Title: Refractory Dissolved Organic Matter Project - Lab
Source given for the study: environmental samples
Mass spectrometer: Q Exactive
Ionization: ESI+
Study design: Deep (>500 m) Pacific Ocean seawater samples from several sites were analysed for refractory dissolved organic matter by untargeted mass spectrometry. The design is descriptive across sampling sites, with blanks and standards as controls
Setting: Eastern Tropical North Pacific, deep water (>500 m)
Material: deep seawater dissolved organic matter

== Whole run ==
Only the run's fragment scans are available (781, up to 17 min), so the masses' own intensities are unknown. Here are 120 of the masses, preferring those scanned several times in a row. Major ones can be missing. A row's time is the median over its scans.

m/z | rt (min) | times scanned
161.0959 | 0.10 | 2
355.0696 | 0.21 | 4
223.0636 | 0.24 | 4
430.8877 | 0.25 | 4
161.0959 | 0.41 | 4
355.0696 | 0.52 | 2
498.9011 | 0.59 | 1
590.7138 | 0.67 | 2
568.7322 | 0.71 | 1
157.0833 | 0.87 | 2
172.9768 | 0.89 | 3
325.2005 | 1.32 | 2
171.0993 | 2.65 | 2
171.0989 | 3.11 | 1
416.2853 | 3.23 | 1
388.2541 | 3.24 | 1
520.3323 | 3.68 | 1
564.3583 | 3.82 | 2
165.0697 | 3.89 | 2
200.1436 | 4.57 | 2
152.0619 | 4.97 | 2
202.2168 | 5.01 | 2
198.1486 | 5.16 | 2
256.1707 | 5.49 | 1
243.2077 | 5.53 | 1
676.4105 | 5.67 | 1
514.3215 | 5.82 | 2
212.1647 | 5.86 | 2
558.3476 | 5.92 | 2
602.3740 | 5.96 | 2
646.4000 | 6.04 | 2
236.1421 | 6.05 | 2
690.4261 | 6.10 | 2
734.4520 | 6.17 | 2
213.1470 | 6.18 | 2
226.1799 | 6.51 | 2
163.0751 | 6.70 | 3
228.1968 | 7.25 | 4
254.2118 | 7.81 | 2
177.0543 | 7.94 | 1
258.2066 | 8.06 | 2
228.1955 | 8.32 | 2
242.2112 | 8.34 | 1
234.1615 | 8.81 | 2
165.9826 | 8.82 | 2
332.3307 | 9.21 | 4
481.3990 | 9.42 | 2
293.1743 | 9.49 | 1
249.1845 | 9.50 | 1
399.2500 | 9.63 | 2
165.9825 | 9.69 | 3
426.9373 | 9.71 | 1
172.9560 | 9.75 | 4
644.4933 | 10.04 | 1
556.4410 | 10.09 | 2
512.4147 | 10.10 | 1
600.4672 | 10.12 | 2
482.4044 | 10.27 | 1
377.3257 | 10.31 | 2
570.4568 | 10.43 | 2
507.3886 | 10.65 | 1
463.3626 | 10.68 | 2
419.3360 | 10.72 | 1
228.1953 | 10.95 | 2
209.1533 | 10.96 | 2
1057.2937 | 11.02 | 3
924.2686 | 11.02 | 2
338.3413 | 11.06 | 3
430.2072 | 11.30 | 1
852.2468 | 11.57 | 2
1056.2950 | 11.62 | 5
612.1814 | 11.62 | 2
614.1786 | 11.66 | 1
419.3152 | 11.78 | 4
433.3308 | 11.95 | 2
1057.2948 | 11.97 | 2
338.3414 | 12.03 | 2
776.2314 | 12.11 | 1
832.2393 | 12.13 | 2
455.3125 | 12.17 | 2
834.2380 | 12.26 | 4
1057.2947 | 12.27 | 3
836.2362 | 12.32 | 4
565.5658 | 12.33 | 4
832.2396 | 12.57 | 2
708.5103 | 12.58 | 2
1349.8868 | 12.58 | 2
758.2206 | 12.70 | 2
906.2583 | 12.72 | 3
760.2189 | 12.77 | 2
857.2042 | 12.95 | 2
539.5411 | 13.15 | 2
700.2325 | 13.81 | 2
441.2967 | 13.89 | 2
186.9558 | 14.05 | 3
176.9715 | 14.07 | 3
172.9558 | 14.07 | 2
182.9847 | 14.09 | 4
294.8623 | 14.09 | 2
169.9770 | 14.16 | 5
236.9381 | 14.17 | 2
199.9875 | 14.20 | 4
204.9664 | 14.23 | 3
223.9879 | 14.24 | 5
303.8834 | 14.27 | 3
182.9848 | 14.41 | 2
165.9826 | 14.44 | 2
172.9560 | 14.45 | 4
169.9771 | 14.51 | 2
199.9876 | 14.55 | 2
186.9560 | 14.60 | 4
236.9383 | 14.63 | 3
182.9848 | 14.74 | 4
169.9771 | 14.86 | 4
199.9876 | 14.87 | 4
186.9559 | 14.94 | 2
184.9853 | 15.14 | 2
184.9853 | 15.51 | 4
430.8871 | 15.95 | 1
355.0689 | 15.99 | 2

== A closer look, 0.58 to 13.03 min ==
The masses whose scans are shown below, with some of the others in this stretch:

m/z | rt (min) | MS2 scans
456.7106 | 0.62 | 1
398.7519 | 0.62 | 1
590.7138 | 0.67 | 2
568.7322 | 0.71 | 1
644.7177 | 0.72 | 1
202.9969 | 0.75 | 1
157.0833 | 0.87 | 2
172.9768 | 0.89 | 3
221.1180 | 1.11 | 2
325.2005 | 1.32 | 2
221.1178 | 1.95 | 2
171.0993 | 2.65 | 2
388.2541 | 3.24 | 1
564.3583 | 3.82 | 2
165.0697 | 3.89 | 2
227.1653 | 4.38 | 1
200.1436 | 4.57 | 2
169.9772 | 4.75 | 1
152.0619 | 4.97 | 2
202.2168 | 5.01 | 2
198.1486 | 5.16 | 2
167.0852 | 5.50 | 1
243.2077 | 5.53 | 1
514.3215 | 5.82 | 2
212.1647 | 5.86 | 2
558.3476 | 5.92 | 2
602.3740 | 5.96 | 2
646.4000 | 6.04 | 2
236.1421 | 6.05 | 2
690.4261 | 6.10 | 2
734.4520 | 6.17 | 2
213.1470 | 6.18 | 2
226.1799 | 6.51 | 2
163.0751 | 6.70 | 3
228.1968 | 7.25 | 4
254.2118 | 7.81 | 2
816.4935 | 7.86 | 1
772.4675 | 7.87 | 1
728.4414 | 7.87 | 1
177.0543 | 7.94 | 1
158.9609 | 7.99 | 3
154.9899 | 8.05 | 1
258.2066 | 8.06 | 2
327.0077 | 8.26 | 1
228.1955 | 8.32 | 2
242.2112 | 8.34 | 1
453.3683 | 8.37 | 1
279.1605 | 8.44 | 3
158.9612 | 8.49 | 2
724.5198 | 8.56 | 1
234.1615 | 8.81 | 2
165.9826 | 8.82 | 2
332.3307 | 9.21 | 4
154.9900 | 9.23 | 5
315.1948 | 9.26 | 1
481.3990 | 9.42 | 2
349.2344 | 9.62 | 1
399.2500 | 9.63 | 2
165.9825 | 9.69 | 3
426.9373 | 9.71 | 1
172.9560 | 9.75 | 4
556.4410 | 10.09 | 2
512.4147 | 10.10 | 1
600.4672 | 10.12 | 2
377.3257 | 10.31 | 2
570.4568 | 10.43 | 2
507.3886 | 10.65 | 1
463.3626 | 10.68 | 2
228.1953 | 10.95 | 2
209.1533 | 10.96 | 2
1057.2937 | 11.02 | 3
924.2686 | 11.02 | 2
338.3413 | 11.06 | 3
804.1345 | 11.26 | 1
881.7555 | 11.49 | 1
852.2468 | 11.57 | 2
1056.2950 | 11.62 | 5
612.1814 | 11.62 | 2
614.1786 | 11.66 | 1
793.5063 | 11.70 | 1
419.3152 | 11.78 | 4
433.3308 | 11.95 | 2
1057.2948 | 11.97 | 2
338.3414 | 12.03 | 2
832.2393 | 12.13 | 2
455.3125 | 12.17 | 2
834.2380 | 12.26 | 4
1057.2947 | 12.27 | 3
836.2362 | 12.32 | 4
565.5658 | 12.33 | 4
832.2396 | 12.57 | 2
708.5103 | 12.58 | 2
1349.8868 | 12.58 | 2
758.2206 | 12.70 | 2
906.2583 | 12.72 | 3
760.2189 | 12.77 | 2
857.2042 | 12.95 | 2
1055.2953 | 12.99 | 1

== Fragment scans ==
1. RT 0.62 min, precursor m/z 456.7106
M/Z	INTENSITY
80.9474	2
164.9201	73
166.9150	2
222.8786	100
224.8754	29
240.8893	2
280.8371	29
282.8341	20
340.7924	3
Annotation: Likely inorganic or metal-containing ion.

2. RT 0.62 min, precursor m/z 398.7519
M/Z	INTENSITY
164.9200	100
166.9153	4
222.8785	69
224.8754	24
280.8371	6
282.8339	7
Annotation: Likely inorganic or metal-containing ion.

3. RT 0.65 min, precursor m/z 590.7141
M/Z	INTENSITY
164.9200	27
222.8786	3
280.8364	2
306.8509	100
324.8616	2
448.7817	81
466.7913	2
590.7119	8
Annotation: Likely inorganic or metal-containing ion.

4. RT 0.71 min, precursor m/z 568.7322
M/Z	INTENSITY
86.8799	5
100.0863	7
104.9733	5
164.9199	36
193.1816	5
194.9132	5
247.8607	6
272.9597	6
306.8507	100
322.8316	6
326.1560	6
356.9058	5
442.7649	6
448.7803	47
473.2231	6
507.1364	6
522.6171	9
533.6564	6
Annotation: Likely inorganic or metal-containing ion.

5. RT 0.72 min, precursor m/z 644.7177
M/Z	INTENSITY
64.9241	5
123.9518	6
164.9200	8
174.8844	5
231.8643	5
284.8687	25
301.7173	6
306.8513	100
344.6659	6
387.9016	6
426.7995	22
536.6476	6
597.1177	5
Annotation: Likely inorganic or metal-containing ion.

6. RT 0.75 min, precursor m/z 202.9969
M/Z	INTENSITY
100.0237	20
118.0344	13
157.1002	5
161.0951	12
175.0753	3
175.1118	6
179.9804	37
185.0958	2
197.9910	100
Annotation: Probably not a sample metabolite as such: magnesium adduct ion, MgC4H7N2O4S+.

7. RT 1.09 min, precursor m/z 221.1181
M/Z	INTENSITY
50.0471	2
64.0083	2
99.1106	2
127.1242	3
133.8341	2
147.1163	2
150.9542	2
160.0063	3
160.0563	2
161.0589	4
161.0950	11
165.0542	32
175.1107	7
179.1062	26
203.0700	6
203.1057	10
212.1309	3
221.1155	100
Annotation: Ion C13H17O3+, likely [M+H]+ of C13H16O3; structure open.
Annotated peaks:
147.1163: C11H15+ (loss of C2H2O3)
161.0589: C10H9O2+ (loss of C3H8O)
161.0950: C11H13O+ (loss of C2H4O2)
165.0542: C9H9O3+ (loss of C4H8)
175.1107: C12H15O+ (loss of CH2O2)
179.1062: C11H15O2+ (loss of C2H2O)
203.1057: C13H15O2+ (loss of H2O)
221.1155: precursor

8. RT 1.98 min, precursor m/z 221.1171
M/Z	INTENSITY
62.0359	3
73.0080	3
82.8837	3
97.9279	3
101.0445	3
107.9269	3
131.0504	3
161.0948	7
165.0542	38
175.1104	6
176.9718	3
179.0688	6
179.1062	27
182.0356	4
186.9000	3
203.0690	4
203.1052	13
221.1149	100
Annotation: Ion C13H17O3+, likely [M+H]+ of C13H16O3; structure open.
Annotated peaks:
161.0948: C11H13O+ (loss of C2H4O2)
165.0542: C9H9O3+ (loss of C4H8)
175.1104: C12H15O+ (loss of CH2O2)
179.0688: C10H11O3+ (loss of C3H6)
179.1062: C11H15O2+ (loss of C2H2O)
203.1052: C13H15O2+ (loss of H2O)
221.1149: precursor

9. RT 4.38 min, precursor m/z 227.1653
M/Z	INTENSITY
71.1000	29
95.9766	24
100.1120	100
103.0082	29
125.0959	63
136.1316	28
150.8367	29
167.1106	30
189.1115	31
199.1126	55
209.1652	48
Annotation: Fragments with one fitting formula: 125.0959 C8H13O+.

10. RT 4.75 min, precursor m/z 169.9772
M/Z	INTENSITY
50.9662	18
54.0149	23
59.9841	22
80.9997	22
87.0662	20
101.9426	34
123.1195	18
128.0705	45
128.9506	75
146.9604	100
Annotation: Likely inorganic or metal-containing ion. This scan alone may not settle the call.

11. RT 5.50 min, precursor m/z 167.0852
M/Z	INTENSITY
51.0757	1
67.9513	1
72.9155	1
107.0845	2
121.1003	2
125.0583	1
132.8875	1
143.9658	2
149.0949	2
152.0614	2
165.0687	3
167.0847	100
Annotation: Ion formula C13H11+; adduct and structure open.

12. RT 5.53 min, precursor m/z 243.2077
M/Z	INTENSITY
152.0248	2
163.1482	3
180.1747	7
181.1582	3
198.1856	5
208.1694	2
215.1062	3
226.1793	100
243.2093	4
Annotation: Ion C13H27N2O2+, likely [M+H]+ of C13H26N2O2; structure open. Class: Fatty Acyls.
Annotated peaks:
180.1747: C12H22N+ (loss of CH5NO2)
226.1793: C13H24NO2+ (loss of NH3)
Chance of each structure for C13H26N2O2 [M+H]+:
tridecanediamide, NC(=O)CCCCCCCCCCCC(N)=O: 0.39
something else: 0.61

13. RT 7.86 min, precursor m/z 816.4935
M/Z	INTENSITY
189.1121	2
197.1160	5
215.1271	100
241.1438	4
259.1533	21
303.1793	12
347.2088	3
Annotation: Best ion formula, uncertain: C38H74NO17+.
Annotated peaks:
197.1160: C11H17O3+
215.1271: C11H19O4+
259.1533: C13H23O5+
303.1793: C15H27O6+
Chance of each structure for C38H70O17 [M+NH4]+:
O=C(O)CCCCCCCC(=O)OCCOCCOCCOCCOCCOCCOCCOCCOCCOCCOC(=O)CCCCCCCC(=O)O (in silico): 0.20
something else: 0.80

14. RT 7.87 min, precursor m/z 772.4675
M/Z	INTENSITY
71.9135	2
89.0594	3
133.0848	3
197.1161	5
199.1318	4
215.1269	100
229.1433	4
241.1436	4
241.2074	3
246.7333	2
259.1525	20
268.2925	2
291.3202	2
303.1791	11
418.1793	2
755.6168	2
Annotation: Best ion formula, uncertain: C36H70NO16+.
Annotated peaks:
197.1161: C11H17O3+
215.1269: C11H19O4+
259.1525: C13H23O5+
303.1791: C15H27O6+
Chance of each structure for C36H66O16 [M+NH4]+:
O=C(O)CCCCCCCC(=O)OCCOCCOCCOCCOCCOCCOCCOCCOCCOC(=O)CCCCCCCC(=O)O (in silico): 0.15
something else: 0.85

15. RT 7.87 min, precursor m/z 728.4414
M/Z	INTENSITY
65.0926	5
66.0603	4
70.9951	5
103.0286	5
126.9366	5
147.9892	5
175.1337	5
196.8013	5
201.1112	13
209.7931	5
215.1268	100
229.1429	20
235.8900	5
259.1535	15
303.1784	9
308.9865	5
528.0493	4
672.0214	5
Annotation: Ion C34H66NO15+, likely [M+NH4]+ of C34H62O15; structure open. This scan alone may not settle the call.
Annotated peaks:
201.1112: C10H17O4+
215.1268: C11H19O4+
229.1429: C12H21O4+
259.1535: C13H23O5+
303.1784: C15H27O6+
Chance of each structure for C34H62O15 [M+NH4]+:
O=C(O)CCCCCCCC(=O)OCCOCCOCCOCCOCCOCCOCCOCCOC(=O)CCCCCCCC(=O)O (in silico): 0.10
something else: 0.90

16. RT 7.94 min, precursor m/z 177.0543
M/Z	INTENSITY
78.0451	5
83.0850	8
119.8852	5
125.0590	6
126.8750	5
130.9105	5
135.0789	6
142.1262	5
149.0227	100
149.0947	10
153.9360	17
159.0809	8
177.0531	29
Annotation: Tentatively Monoethyl phthalate, CCOC(=O)c1ccccc1C(=O)O or a related isomer (C10H10O4, [M+H-H2O]+).
Annotated peaks:
149.0227: C8H5O3+ (loss of C2H4)
177.0531: precursor
Chance of each structure for C10H10O4 [M+H-H2O]+:
Monoethyl phthalate, CCOC(=O)c1ccccc1C(=O)O: 0.27
something else: 0.73

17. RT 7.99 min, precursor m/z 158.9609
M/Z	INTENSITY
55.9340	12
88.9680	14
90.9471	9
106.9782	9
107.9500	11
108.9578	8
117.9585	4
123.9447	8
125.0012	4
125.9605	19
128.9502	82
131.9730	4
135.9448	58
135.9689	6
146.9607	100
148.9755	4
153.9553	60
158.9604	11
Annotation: Likely inorganic or metal-containing ion.

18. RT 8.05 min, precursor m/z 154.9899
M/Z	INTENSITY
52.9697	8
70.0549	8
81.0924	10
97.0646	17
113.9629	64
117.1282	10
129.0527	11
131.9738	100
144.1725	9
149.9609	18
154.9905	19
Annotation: Likely inorganic or metal-containing ion. This scan alone may not settle the call.

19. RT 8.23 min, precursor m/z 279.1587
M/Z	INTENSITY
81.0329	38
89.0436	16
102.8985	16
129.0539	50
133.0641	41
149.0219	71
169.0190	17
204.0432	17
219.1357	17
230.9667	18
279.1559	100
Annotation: Ion C16H23O4+, likely [M+H]+ of C16H22O4; structure open. Class: Benzene and substituted derivatives.
Annotated peaks:
81.0329: C5H5O+
129.0539: C6H9O3+
133.0641: C9H9O+
149.0219: C8H5O3+
279.1559: precursor
Chance of each structure for C16H22O4 [M+H]+:
Octyl hydrogen phthalate, CCCCCCCCOC(=O)c1ccccc1C(=O)O: 0.16
Diisobutyl phthalate, CC(C)COC(=O)c1ccccc1C(=O)OCC(C)C: 0.03
Dibutyl phthalate, CCCCOC(=O)c1ccccc1C(=O)OCCCC: 0.03
something else: 0.78

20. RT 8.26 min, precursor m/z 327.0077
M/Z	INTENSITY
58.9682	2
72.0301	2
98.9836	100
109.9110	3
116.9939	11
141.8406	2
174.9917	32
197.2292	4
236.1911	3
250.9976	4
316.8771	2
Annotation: Best ion formula, uncertain: C9H19Cl3O4P+. Class: Organic phosphoric acids and derivatives.

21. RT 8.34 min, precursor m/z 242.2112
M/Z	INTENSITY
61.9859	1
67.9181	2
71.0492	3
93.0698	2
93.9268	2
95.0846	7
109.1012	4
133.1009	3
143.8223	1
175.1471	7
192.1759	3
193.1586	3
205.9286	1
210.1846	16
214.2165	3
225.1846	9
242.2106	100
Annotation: Best ion formula, uncertain: C14H28NO2+. This scan alone may not settle the call.
Annotated peaks:
71.0492: C4H7O+
93.0698: C7H9+
95.0846: C7H11+
109.1012: C8H13+
133.1009: C10H13+
175.1471: C13H19+
193.1586: C13H21O+
210.1846: C13H24NO+ (loss of CH4O)
214.2165: C13H28NO+ (loss of CO)
225.1846: C14H25O2+ (loss of NH3)
242.2106: precursor
Chance of each structure for C14H27NO2 [M+H]+:
methyl (Z)-13-aminotridec-8-enoate, COC(=O)CCCCCCC=CCCCCN: 0.13
something else: 0.87

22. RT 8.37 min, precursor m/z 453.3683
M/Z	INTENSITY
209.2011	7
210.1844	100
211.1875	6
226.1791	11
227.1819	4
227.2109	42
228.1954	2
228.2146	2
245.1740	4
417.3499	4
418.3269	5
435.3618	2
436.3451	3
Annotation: Best ion formula, uncertain: C26H49N2O4+.
Annotated peaks:
209.2011: C13H25N2+
210.1844: C13H24NO+
226.1791: C13H24NO2+
227.2109: C13H27N2O+

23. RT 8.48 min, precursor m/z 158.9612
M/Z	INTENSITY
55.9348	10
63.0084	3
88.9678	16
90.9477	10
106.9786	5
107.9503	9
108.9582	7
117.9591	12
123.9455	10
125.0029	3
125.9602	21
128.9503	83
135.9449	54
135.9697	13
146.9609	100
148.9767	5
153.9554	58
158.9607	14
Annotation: Likely inorganic or metal-containing ion.

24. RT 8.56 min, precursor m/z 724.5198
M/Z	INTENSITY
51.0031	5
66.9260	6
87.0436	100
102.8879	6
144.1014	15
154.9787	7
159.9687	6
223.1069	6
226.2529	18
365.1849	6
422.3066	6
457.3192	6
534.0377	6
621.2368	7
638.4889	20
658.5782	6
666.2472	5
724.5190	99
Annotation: Fragments with one fitting formula: 144.1014 C7H14NO2+, 87.0436 C4H7O2+.

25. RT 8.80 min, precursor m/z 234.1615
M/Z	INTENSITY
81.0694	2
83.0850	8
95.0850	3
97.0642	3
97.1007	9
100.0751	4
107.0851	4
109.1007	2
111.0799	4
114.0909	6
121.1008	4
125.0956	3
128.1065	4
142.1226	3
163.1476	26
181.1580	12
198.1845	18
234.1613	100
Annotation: Best ion formula, uncertain: C12H25ClNO+.
Annotated peaks:
81.0694: C6H9+
83.0850: C6H11+
95.0850: C7H11+
97.0642: C6H9O+
97.1007: C7H13+
100.0751: C5H10NO+
107.0851: C8H11+
109.1007: C8H13+
111.0799: C7H11O+
114.0909: C6H12NO+
121.1008: C9H13+
125.0956: C8H13O+
128.1065: C7H14NO+
142.1226: C8H16NO+ (loss of C4H9Cl)
198.1845: C12H24NO+ (loss of HCl)
234.1613: precursor

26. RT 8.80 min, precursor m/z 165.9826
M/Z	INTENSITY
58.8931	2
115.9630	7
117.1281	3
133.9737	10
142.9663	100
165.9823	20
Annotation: Likely inorganic or metal-containing ion.

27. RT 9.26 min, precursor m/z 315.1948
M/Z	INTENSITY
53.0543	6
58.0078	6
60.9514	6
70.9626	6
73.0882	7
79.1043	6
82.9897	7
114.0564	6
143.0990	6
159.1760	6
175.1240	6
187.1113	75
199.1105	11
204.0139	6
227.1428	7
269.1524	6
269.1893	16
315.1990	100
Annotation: Neutral losses: CH2O2 to 269.1893. Candidate ion formulas, none certain: C20H27O3+ 0.76. If C20H27O3+: assigned ions: 269.1893 C19H25O+, 269.1524 C18H21O2+, 227.1428 C16H19O+, 199.1105 C14H15O+, 187.1113 C13H15O+. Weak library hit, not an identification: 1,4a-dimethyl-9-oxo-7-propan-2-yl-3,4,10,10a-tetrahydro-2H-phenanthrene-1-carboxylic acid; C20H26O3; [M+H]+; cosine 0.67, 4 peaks.

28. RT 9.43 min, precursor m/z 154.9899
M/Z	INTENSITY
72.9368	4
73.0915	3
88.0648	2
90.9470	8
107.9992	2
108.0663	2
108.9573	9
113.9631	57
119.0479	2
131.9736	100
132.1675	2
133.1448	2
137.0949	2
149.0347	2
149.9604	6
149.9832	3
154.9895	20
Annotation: Likely inorganic or metal-containing ion.

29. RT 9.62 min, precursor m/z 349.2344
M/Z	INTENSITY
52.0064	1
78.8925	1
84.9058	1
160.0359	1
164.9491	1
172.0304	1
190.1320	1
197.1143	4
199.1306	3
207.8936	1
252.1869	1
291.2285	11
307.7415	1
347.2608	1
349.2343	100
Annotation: Best ion formula, uncertain: C19H34NaO4+.
Annotated peaks:
197.1143: C9H18NaO3+
199.1306: C9H20NaO3+
291.2285: C17H32NaO2+ (loss of C2H2O2)
349.2343: precursor

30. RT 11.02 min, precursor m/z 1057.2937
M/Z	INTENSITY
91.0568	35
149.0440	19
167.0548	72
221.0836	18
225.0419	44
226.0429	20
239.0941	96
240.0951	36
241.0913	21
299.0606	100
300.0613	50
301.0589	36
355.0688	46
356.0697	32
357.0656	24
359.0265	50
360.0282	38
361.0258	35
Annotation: Likely siloxane background ion.

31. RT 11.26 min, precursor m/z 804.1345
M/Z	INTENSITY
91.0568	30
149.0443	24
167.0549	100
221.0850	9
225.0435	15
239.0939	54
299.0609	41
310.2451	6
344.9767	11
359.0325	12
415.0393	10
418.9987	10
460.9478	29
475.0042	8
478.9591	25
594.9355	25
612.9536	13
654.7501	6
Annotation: Likely siloxane background ion.

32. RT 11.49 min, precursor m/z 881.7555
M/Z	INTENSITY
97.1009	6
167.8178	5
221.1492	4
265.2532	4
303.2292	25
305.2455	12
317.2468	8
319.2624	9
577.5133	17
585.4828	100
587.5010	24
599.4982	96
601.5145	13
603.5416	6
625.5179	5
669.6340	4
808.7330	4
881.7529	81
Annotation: Best ion formula, uncertain: C55H102NaO6+.
Annotated peaks:
97.1009: C7H13+
303.2292: C18H32NaO2+
305.2455: C20H33O2+
317.2468: C21H33O2+
319.2624: C21H35O2+
577.5133: C35H70NaO4+
585.4828: C36H66NaO4+
599.4982: C37H68NaO4+
881.7529: precursor

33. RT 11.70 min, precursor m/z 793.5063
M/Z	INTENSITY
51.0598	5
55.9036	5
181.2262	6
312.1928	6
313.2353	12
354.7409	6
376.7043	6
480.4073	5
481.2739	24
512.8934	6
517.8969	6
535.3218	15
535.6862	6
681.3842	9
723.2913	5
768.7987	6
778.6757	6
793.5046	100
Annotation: Best ion formula, uncertain: C42H74NaO12+. This scan alone may not settle the call.

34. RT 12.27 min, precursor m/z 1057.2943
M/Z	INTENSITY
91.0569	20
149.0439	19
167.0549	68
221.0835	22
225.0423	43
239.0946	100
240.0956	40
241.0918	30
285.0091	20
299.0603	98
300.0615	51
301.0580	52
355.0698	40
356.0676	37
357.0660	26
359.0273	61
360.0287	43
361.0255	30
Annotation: Likely siloxane background ion.

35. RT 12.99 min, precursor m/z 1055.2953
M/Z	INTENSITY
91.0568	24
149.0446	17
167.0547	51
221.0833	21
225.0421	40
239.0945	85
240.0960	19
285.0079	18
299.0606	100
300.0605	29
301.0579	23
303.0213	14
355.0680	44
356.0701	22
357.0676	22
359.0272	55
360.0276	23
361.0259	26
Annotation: Likely siloxane background ion.

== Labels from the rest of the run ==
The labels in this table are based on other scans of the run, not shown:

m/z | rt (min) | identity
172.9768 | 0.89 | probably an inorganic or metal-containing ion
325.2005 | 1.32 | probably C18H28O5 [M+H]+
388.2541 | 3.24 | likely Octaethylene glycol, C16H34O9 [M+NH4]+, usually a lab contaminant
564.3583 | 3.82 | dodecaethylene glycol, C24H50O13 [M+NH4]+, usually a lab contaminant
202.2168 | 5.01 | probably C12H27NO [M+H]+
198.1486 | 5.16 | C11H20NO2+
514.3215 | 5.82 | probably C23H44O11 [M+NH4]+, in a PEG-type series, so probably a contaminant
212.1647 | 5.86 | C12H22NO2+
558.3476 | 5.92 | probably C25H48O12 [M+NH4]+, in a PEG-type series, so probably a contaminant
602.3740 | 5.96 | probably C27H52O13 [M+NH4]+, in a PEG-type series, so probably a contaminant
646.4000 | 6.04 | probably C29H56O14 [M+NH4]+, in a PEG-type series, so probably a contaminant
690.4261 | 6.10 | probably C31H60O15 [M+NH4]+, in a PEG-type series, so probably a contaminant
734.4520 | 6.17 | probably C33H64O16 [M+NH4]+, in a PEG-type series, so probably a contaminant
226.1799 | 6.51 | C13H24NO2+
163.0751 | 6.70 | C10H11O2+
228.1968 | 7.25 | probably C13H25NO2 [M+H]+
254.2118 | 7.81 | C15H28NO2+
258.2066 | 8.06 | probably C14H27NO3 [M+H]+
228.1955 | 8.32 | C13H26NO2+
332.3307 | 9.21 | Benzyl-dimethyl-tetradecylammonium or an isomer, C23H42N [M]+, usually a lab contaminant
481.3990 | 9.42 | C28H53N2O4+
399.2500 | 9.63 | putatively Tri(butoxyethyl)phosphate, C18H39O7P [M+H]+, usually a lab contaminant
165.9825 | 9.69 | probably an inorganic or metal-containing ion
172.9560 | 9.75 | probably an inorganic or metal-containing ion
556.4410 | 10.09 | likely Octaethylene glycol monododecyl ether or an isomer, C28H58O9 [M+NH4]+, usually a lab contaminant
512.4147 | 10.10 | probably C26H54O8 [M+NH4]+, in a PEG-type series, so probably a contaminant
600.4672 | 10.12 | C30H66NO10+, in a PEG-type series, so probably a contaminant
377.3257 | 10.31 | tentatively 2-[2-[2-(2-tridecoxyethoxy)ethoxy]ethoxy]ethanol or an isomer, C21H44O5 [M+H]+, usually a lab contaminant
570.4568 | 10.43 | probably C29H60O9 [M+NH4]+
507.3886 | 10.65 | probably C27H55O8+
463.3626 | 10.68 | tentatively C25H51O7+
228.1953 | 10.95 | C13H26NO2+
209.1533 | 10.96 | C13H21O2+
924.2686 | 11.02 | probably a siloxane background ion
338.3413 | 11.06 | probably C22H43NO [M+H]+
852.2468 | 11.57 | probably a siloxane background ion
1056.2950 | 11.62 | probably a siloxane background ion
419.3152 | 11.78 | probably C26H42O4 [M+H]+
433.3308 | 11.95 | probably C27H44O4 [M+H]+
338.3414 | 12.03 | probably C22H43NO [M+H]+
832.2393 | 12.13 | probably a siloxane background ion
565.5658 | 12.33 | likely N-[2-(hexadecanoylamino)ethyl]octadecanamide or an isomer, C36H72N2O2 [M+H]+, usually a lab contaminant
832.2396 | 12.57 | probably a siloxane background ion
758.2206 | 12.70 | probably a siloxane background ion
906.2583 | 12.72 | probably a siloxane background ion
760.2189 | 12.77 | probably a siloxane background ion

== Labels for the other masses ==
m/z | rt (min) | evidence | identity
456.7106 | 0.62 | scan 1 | probably an inorganic or metal-containing ion
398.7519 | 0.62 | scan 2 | probably an inorganic or metal-containing ion
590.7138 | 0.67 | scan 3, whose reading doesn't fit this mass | no label
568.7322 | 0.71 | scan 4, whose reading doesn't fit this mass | no label
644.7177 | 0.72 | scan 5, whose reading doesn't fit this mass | no label
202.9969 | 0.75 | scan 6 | probably a magnesium adduct ion
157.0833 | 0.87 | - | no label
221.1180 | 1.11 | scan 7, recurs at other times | probably C13H16O3 [M+H]+ (perhaps background, or a peak's tail)
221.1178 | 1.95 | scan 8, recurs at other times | probably C13H16O3 [M+H]+ (perhaps background, or a peak's tail)
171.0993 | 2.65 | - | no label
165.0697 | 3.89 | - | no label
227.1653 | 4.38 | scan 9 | no label
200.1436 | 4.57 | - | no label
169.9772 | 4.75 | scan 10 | probably an inorganic or metal-containing ion
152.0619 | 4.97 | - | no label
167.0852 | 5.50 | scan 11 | probably C13H11+
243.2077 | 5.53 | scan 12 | probably C13H26N2O2 [M+H]+
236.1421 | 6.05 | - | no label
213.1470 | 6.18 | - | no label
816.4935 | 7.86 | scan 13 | tentatively C38H74NO17+
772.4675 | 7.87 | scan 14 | tentatively C36H70NO16+
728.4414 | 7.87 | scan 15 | probably C34H62O15 [M+NH4]+
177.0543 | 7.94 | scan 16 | tentatively Monoethyl phthalate or an isomer, C10H10O4 [M+H-H2O]+, usually a lab contaminant
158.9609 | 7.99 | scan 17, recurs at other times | probably an inorganic or metal-containing ion (perhaps background, or a peak's tail)
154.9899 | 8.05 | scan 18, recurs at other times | probably an inorganic or metal-containing ion (perhaps background, or a peak's tail)
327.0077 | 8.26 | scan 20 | tentatively C9H19Cl3O4P+
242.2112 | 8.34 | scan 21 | tentatively C14H28NO2+
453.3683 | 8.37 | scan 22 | tentatively C26H49N2O4+
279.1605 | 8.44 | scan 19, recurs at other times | probably C16H22O4 [M+H]+ (perhaps background, or a peak's tail)
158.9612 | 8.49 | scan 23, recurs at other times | probably an inorganic or metal-containing ion (perhaps background, or a peak's tail)
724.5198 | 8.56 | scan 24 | no label
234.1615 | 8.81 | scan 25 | tentatively C12H25ClNO+
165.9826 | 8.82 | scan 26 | probably an inorganic or metal-containing ion
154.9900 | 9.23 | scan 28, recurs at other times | probably an inorganic or metal-containing ion (perhaps background, or a peak's tail)
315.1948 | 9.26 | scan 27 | no label
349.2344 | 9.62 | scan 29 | tentatively C19H34NaO4+
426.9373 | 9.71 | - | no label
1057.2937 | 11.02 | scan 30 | probably a siloxane background ion
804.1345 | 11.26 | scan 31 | probably a siloxane background ion
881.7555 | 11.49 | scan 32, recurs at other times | tentatively C55H102NaO6+ (perhaps background, or a peak's tail)
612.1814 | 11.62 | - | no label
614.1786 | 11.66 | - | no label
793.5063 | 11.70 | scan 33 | tentatively C42H74NaO12+
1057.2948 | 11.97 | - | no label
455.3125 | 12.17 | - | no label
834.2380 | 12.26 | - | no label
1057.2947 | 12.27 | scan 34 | probably a siloxane background ion
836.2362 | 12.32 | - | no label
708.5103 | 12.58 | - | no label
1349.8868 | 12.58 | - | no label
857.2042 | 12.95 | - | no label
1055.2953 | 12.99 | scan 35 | probably a siloxane background ion